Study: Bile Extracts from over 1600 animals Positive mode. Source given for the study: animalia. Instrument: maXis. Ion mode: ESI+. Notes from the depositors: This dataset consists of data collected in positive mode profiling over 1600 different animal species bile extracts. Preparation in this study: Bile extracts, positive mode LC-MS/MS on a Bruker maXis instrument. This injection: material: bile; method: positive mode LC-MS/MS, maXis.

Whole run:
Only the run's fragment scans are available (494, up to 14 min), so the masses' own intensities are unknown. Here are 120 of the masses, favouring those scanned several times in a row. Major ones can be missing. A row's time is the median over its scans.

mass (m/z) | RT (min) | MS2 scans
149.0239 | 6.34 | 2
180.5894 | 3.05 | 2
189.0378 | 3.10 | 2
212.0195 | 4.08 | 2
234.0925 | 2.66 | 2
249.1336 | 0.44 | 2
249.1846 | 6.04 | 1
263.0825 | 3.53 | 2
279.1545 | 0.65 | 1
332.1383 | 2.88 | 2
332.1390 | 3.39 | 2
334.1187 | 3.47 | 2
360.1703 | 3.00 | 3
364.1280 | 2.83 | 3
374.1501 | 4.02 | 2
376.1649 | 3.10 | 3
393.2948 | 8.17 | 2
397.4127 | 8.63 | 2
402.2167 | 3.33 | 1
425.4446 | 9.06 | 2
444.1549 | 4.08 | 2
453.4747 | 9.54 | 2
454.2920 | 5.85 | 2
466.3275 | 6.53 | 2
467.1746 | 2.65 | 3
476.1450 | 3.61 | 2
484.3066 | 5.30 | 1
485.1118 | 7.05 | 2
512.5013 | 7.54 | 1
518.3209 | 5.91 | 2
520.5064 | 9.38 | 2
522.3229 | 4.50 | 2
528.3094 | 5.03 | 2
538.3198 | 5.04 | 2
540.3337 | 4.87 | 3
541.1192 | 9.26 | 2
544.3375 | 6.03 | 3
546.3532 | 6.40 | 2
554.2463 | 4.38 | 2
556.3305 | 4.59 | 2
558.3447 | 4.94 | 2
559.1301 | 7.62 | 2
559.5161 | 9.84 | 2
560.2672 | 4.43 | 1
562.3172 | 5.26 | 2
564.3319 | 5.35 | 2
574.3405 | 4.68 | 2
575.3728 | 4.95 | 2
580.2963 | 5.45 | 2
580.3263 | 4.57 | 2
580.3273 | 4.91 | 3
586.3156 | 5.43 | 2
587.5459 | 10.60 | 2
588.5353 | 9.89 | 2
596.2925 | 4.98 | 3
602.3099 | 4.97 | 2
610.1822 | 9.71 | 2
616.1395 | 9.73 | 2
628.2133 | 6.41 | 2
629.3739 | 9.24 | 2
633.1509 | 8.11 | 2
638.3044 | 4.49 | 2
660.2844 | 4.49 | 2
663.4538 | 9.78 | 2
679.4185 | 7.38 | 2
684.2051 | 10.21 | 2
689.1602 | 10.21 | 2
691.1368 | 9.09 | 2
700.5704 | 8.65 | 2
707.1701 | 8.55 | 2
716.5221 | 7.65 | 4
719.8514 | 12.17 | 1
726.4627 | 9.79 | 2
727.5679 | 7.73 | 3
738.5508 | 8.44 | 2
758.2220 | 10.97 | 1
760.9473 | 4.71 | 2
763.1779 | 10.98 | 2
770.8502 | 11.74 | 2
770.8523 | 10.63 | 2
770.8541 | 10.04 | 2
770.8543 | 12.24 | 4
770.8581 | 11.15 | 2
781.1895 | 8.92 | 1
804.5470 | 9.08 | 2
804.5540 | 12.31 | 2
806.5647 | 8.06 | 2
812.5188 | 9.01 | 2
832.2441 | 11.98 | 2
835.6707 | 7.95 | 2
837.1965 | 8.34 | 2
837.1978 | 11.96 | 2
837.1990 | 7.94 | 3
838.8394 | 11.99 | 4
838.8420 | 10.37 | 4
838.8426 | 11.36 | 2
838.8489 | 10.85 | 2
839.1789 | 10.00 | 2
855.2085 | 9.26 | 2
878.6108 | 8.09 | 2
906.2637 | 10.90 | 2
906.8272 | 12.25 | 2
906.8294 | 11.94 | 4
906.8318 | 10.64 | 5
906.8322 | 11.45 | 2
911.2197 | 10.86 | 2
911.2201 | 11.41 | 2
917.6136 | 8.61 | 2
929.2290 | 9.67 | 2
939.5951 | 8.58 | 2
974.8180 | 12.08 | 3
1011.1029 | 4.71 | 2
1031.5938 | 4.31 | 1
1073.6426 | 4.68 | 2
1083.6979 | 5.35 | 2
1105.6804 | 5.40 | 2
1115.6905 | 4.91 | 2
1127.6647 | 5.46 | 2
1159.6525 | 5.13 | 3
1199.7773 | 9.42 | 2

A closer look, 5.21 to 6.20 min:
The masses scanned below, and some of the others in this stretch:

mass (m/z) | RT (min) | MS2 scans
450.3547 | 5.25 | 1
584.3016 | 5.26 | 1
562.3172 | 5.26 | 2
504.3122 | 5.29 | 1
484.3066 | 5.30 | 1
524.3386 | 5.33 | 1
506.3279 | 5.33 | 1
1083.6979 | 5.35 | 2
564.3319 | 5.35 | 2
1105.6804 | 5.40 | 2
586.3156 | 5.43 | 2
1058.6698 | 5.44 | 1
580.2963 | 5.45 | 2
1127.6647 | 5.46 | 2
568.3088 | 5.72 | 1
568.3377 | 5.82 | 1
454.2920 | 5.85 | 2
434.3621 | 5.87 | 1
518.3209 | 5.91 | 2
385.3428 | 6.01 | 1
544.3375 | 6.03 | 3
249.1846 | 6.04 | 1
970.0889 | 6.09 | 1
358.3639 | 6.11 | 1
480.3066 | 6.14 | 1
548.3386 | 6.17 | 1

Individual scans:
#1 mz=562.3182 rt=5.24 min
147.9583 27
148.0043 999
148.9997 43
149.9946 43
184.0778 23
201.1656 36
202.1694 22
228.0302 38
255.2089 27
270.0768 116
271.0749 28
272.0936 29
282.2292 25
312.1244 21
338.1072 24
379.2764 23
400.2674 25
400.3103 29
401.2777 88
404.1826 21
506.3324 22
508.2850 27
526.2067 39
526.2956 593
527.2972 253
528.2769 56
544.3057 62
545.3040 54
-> Tentative composition C29H49NNaO6S+.
Annotated peaks:
148.0043 C2H7NNaO3S+
544.3057 C29H47NNaO5S+ (loss of H2O)
Ranked candidates for C29H49NO6S [M+Na]+:
CCC1C(=O)C2C3CCC(C(C)CC(C)C(=O)NCCS(=O)(=O)O)C3(C)CCC2C2(C)CCC(O)CC12, p=7%
CC(C=CCC(C)C1CCC2C3C(O)CC4CC(O)CCC4(C)C3CCC12C)C(=O)NCCS(=O)(=O)O (in silico), p=6%
none of these, p=87%

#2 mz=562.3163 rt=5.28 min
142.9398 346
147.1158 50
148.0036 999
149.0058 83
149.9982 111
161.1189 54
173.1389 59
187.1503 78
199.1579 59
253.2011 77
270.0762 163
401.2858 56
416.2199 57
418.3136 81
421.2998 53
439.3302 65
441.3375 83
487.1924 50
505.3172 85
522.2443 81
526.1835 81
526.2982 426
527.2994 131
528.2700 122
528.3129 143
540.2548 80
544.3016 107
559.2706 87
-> Tentative composition C29H49NNaO6S+.
Annotated peaks:
142.9398 C2NaO4S+
147.1158 C11H15+
149.9982 C5H5NNaOS+
187.1503 C11H23S+
421.2998 C22H45O5S+
544.3016 C29H47NNaO5S+ (loss of H2O)

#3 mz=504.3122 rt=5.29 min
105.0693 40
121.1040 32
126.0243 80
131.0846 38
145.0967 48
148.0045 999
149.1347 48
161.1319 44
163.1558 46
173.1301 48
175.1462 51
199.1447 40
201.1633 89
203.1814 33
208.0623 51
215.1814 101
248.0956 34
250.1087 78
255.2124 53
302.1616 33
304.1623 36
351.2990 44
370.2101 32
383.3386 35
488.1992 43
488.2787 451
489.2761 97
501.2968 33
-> Tentative composition C27H47NNaO4S+.
Annotated peaks:
148.0045 C2H7NNaO3S+
161.1319 C12H17+
201.1633 C15H21+
208.0623 C7H14NO4S+
215.1814 C13H27S+
488.2787 C26H43NNaO4S+ (loss of CH4)
Ranked candidates for C27H47NO4S [M+Na]+:
CC1CC2CCCCC2(C)C2CCC3(C)C(C(C)CCC(=O)NCCS(=O)(=O)O)CCC3C12, p=34%
none of these, p=66%

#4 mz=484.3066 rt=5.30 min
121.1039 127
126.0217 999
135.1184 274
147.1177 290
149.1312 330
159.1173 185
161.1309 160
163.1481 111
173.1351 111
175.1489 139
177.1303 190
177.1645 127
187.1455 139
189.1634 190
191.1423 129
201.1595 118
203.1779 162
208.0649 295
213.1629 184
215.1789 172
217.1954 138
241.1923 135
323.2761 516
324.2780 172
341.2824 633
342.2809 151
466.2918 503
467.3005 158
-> Taurolithocholic acid, C26H45NO5S, [M+H]+, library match (level 2). SMILES CC(CCC(=O)NCCS(=O)(=O)O)C1CCC2C3CCC4CC(O)CCC4(C)C3CCC12C Could also be CC(CCC(=O)NCCS(=O)(=O)O)C1CCC2C3CCC4CCCCC4(C)C3CC(O)C12C.
Annotated peaks:
126.0217 C2H8NO3S+
147.1177 C11H15+
149.1312 C11H17+
159.1173 C12H15+
161.1309 C12H17+
163.1481 C12H19+
173.1351 C10H21S+
175.1489 C13H19+
177.1303 C9H21OS+
177.1645 C13H21+
189.1634 C14H21+
191.1423 C13H19O+
203.1779 C15H23+
208.0649 C7H14NO4S+
213.1629 C16H21+
215.1789 C16H23+
217.1954 C16H25+
241.1923 C18H25+
323.2761 C21H39S+
341.2824 C24H37O+

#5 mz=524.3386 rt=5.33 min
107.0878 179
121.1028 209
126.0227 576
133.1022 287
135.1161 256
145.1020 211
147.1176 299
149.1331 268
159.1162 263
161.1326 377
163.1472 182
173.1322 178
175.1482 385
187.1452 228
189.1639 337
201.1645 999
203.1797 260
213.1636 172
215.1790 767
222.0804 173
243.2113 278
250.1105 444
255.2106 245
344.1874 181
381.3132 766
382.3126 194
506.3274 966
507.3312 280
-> [M+H-H2O]+ of C29H51NO6S; a weak lead is 3alpha,7alpha-dihydroxy-5beta-cholestan-26-oyl taurine, CC(CCCC(C)C1CCC2C3C(O)CC4CC(O)CCC4(C)C3CCC12C)C(=O)NCCS(=O)(=O)O or something close to it.
Annotated peaks:
126.0227 C2H8NO3S+
133.1022 C10H13+
135.1161 C10H15+
145.1020 C11H13+
147.1176 C11H15+
149.1331 C11H17+
159.1162 C12H15+
161.1326 C12H17+
163.1472 C12H19+
173.1322 C13H17+
175.1482 C13H19+
189.1639 C14H21+
201.1645 C15H21+
203.1797 C15H23+
213.1636 C16H21+
215.1790 C16H23+
222.0804 C8H16NO4S+
250.1105 C10H20NO4S+
255.2106 C19H27+
344.1874 C17H30NO4S+
381.3132 C27H41O+
506.3274 C29H48NO4S+ (loss of H2O)
Ranked candidates for C29H51NO6S [M+H-H2O]+:
3alpha,7alpha-dihydroxy-5beta-cholestan-26-oyl taurine, CC(CCCC(C)C1CCC2C3C(O)CC4CC(O)CCC4(C)C3CCC12C)C(=O)NCCS(=O)(=O)O, p=41%
none of these, p=59%

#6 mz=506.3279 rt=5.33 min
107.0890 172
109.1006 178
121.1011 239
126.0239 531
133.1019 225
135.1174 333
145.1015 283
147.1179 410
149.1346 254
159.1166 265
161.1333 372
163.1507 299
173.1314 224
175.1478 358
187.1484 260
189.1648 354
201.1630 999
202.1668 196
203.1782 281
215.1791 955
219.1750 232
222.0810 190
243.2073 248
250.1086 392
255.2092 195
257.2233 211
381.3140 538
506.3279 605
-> Comes out with scan 5, and the two masses fit one molecule, C29H51NO6S, as [M+H-H2O]+ there and [M+H-2H2O]+ here. That would make the ion C29H48NO4S+.
Annotated peaks:
109.1006 C8H13+
121.1011 C9H13+
133.1019 C10H13+
135.1174 C10H15+
145.1015 C11H13+
147.1179 C11H15+
159.1166 C12H15+
161.1333 C12H17+
173.1314 C13H17+
175.1478 C13H19+
187.1484 C14H19+
189.1648 C14H21+
201.1630 C15H21+
203.1782 C15H23+
215.1791 C16H23+
219.1750 C15H23O+
222.0810 C8H16NO4S+
255.2092 C19H27+
381.3140 C27H41O+
506.3279 C29H48NO4S+ precursor

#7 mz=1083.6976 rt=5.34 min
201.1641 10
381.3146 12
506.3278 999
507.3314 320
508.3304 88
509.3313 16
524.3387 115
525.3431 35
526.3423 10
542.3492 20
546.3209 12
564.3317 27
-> Appears at about the same time as scan 5, and together they fit one molecule, C29H51NO6S, as [M+H-H2O]+ there and [2M+H]+ here. So this ion is probably C58H103N2O12S2+.

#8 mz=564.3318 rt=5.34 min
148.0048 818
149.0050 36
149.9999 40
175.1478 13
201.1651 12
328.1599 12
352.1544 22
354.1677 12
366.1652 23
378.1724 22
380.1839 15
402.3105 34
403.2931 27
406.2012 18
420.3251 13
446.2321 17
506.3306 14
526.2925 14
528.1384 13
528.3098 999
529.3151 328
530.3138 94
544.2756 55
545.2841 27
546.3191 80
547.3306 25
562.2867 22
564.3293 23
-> Level 3: related to the [M+Na]+ ion of Taurodeoxycholic acid, CC(CCC(=O)NCCS(=O)(=O)O)C1CCC2C3CCC4CC(O)CCC4(C)C3CC(O)C12C, with +C3H6 (+42.0470 Da). So [M+Na]+ of C29H51NO6S. The scaffold is a hypothesis.
Annotated peaks:
378.1724 C18H29NNaO4S+
546.3191 C29H49NNaO5S+ (loss of H2O)
564.3293 C29H51NNaO6S+ precursor

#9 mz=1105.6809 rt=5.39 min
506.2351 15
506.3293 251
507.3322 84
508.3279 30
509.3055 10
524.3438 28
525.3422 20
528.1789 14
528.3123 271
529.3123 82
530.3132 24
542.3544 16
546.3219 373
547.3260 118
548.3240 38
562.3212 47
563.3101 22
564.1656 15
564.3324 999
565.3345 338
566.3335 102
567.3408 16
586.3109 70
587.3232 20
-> Elutes with scan 5, and together they fit one molecule, C29H51NO6S, as [M+H-H2O]+ there and [2M+Na]+ here. So this ion is probably C58H102N2NaO12S2+.

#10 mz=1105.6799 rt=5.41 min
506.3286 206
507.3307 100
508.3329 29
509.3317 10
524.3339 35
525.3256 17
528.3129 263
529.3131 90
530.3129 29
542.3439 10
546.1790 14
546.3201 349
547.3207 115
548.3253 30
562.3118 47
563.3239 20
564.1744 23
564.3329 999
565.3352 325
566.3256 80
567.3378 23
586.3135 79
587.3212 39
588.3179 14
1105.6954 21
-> Comes out with scan 5, and together they fit one molecule, C29H51NO6S, as [M+H-H2O]+ there and [2M+Na]+ here. That would make the ion C58H102N2NaO12S2+.

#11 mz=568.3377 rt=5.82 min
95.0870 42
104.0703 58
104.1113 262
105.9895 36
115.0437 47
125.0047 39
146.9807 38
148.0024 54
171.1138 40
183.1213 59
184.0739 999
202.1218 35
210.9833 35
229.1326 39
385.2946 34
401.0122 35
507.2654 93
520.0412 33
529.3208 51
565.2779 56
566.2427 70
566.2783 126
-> Likely the lipid LPC 22:6 (C30H50NO7P, [M+H]+).
Annotated peaks:
104.0703 C4H10NO2+

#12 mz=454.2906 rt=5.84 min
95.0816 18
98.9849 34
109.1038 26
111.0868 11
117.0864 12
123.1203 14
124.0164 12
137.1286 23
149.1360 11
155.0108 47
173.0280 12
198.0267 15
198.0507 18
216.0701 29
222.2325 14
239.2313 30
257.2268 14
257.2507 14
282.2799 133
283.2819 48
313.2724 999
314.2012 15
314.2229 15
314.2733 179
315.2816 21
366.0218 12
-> Lipid: LPE 16:0 (C21H44NO7P, [M+H]+).
Annotated peaks:
155.0108 C3H8O5P+
282.2799 C18H36NO+
313.2724 C19H37O3+

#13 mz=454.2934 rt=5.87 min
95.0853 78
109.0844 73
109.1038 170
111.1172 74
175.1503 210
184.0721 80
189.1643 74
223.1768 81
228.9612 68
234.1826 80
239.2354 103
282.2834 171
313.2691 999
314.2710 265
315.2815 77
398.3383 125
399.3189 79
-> Composition C21H45NO7P+; not identified further. This scan alone may not settle the call.

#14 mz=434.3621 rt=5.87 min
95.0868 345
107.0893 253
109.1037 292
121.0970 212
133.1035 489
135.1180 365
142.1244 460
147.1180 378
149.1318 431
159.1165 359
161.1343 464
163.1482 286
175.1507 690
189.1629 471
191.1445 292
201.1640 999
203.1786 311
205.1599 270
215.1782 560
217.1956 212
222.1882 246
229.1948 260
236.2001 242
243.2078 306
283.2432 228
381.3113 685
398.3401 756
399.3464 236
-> C27H48NO3+; most likely C27H47NO3 as [M+H]+. No structure assigned. Class: Steroids and steroid derivatives.
Annotated peaks:
95.0868 C7H11+
135.1180 C10H15+
147.1180 C11H15+
149.1318 C11H17+
159.1165 C12H15+
163.1482 C12H19+
189.1629 C14H21+
191.1445 C13H19O+
201.1640 C15H21+
203.1786 C15H23+
205.1599 C14H21O+
215.1782 C16H23+
217.1956 C16H25+
229.1948 C17H25+
236.2001 C15H26NO+
381.3113 C27H41O+ (loss of 2 H2O + NH3)
398.3401 C27H44NO+ (loss of 2 H2O)
Ranked candidates for C27H47NO3 [M+H]+:
CC(CCCC(C)C1CCC2C3C(O)CC4CC(O)CCC4(C)C3CCC12C)C(N)=O (in silico), p=13%
none of these, p=87%

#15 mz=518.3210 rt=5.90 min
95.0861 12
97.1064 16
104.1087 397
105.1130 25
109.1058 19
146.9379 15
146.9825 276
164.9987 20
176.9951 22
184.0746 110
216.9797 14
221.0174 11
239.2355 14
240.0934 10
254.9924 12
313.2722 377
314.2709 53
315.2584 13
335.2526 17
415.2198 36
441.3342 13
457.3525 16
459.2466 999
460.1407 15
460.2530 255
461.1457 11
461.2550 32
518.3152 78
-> [M+Na]+ of LPC 16:0, C24H50NO7P.
Annotated peaks:
313.2722 C19H37O3+
314.2709 C18H36NO3+
459.2466 C21H41NaO7P+ (loss of C3H9N)
518.3152 C24H50NNaO7P+ precursor

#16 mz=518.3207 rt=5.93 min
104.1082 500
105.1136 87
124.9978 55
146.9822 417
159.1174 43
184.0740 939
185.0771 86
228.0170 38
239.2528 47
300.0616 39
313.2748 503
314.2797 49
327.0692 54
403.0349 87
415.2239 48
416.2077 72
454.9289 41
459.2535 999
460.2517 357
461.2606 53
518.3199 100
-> Composition C24H50NNaO7P+; not identified further.
Annotated peaks:
104.1082 C5H14NO+
146.9822 C2H5NaO4P+
159.1174 C12H15+
313.2748 C19H37O3+
518.3199 C24H50NNaO7P+ precursor

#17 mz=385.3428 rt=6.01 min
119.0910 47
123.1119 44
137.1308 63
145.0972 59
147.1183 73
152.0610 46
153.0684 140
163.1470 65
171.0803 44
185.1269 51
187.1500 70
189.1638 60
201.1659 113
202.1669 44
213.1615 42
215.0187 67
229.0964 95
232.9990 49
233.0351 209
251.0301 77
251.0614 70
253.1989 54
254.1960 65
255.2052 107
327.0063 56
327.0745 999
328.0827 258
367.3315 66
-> Tentative composition C27H45O+. This scan alone may not settle the call. Some main peaks are unassigned, so the spectrum may be mixed.

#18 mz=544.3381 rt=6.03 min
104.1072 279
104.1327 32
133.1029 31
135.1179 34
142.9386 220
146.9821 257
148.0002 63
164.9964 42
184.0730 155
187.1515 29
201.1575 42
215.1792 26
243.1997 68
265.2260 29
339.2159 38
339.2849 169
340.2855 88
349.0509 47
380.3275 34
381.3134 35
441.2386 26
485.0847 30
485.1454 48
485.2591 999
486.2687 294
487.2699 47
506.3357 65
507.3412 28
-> C26H52NNaO7P+; most likely C26H52NO7P as [M+Na]+. No structure assigned.
Annotated peaks:
104.1072 C5H14NO+
146.9821 C2H5NaO4P+
339.2849 C19H40NaO3+
340.2855 C20H38NO3+
485.2591 C23H43NaO7P+ (loss of C3H9N)

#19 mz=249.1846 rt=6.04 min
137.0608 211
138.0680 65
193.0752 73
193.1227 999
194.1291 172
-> Likely 3',5'-Bis(tert-butyl)-4'-hydroxyacetophenone, CC(=O)c1cc(C(C)(C)C)c(O)c(C(C)(C)C)c1 (C16H24O2, [M+H]+).
Annotated peaks:
137.0608 C8H9O2+
193.1227 C12H17O2+ (loss of C4H8)
Ranked candidates for C16H24O2 [M+H]+:
3',5'-Bis(tert-butyl)-4'-hydroxyacetophenone, CC(=O)c1cc(C(C)(C)C)c(O)c(C(C)(C)C)c1, p=86%
1-(3,5-dibutyl-4-hydroxyphenyl)ethanone, CCCCc1cc(C(C)=O)cc(CCCC)c1O, p=4%
none of these, p=10%

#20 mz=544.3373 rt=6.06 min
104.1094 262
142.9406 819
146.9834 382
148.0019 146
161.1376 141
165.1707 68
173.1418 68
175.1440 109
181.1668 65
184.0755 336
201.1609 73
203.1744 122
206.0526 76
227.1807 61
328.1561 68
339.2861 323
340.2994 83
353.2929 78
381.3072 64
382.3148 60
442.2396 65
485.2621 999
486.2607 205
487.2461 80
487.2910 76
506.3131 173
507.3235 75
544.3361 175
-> A weak lead: LPC 20:4, C28H50NO7P, [M+H]+.
Annotated peaks:
146.9834 C4H4O4P+
184.0755 C12H10NO+
227.1807 C17H23+
339.2861 C21H39O3+
340.2994 C24H38N+
485.2621 C25H42O7P+ (loss of C3H9N)
486.2607 C24H41NO7P+ (loss of C4H10)
544.3361 C28H51NO7P+ precursor

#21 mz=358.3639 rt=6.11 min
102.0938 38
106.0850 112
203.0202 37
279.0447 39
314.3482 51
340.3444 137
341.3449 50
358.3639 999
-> Composition C22H48NO2+; not identified further. This scan alone may not settle the call.

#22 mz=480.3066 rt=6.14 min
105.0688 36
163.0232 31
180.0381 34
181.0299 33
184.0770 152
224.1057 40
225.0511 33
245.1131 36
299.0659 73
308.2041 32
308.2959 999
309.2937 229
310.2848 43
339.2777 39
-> [M+H]+ of C23H46NO7P; a weak lead is GP-NAE 18:1, CCCCCCCCC=CCCCCCCCC(=O)NCCOP(=O)(O)OCC(O)CO or something close to it. Class: Glycerophospholipids.
Annotated peaks:
184.0770 C12H10NO+
308.2959 C20H38NO+

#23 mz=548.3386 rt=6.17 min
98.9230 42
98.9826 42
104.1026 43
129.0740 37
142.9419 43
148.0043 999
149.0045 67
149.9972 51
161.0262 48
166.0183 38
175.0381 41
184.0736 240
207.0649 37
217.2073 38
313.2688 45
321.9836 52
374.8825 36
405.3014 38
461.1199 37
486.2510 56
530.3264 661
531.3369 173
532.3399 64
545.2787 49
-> C29H51NNaO5S+; most likely C29H51NO5S as [M+Na]+. No structure assigned.
Annotated peaks:
142.9419 C2NaO4S+
148.0043 C2H7NNaO3S+
149.9972 C5H5NNaOS+
161.0262 C6H9O3S+
530.3264 C29H49NNaO4S+ (loss of H2O)
Ranked candidates for C29H51NO5S [M+Na]+:
CC(CCCC(C)C1CCC2C3CCC4CC(O)CCC4(C)C3CCC12C)C(=O)NCCS(=O)(=O)O (in silico), p=12%
CCC1CC2C3CCC(C(C)CC(C)C(=O)NCCS(=O)(=O)O)C3(C)CCC2C2(C)CCC(O)CC12, p=8%
none of these, p=80%

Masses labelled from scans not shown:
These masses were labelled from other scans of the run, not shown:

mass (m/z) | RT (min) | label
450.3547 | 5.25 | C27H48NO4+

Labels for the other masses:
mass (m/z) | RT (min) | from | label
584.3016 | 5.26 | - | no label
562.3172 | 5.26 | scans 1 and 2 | tentatively C29H49NNaO6S+
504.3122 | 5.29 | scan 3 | tentatively C27H47NNaO4S+
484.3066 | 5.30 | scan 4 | putatively Taurolithocholic acid or an isomer, C26H45NO5S [M+H]+
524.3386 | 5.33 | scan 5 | tentatively 3alpha,7alpha-dihydroxy-5beta-cholestan-26-oyl taurine or an isomer, C29H51NO6S [M+H-H2O]+
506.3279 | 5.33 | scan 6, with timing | probably [M+H-2H2O]+ of the molecule that gives 524.3386 (C29H51NO6S)
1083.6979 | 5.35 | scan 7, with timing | probably [2M+H]+ of the molecule that gives 524.3386 (C29H51NO6S)
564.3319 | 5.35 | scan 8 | probably C29H51NO6S [M+Na]+
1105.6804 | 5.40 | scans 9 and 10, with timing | probably [2M+Na]+ of the molecule that gives 524.3386 (C29H51NO6S)
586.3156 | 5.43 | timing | probably [M+2Na-H]+ of the molecule that gives 564.3319 (C29H51NO6S)
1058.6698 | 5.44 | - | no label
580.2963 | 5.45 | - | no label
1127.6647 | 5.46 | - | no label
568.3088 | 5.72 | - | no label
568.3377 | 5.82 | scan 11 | likely LPC 22:6, C30H50NO7P [M+H]+
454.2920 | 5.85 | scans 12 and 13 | LPE 16:0, C21H44NO7P [M+H]+
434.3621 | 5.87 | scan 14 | probably C27H47NO3 [M+H]+
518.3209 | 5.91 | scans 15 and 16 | LPC 16:0, C24H50NO7P [M+Na]+
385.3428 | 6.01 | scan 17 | tentatively C27H45O+ (the spectrum may be mixed)
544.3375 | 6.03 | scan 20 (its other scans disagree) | tentatively LPC 20:4, C28H50NO7P [M+H]+
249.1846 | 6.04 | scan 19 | likely 3',5'-Bis(tert-butyl)-4'-hydroxyacetophenone, C16H24O2 [M+H]+, usually a lab contaminant
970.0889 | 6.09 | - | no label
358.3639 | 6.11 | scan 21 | probably C22H48NO2+
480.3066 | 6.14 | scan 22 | tentatively GP-NAE 18:1 or an isomer, C23H46NO7P [M+H]+
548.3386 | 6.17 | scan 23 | probably C29H51NO5S [M+Na]+

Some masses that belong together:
- At 5.33 min, 4 masses probably come from one molecule, tentatively 3alpha,7alpha-dihydroxy-5beta-cholestan-26-oyl taurine or an isomer (C29H51NO6S): 524.3386 [M+H-H2O]+, 506.3279 [M+H-2H2O]+, 1083.6979 [2M+H]+ and 1105.6804 [2M+Na]+.
- At 5.35 min, 2 masses probably come from one molecule, C29H51NO6S: 564.3319 [M+Na]+ and 586.3156 [M+2Na-H]+.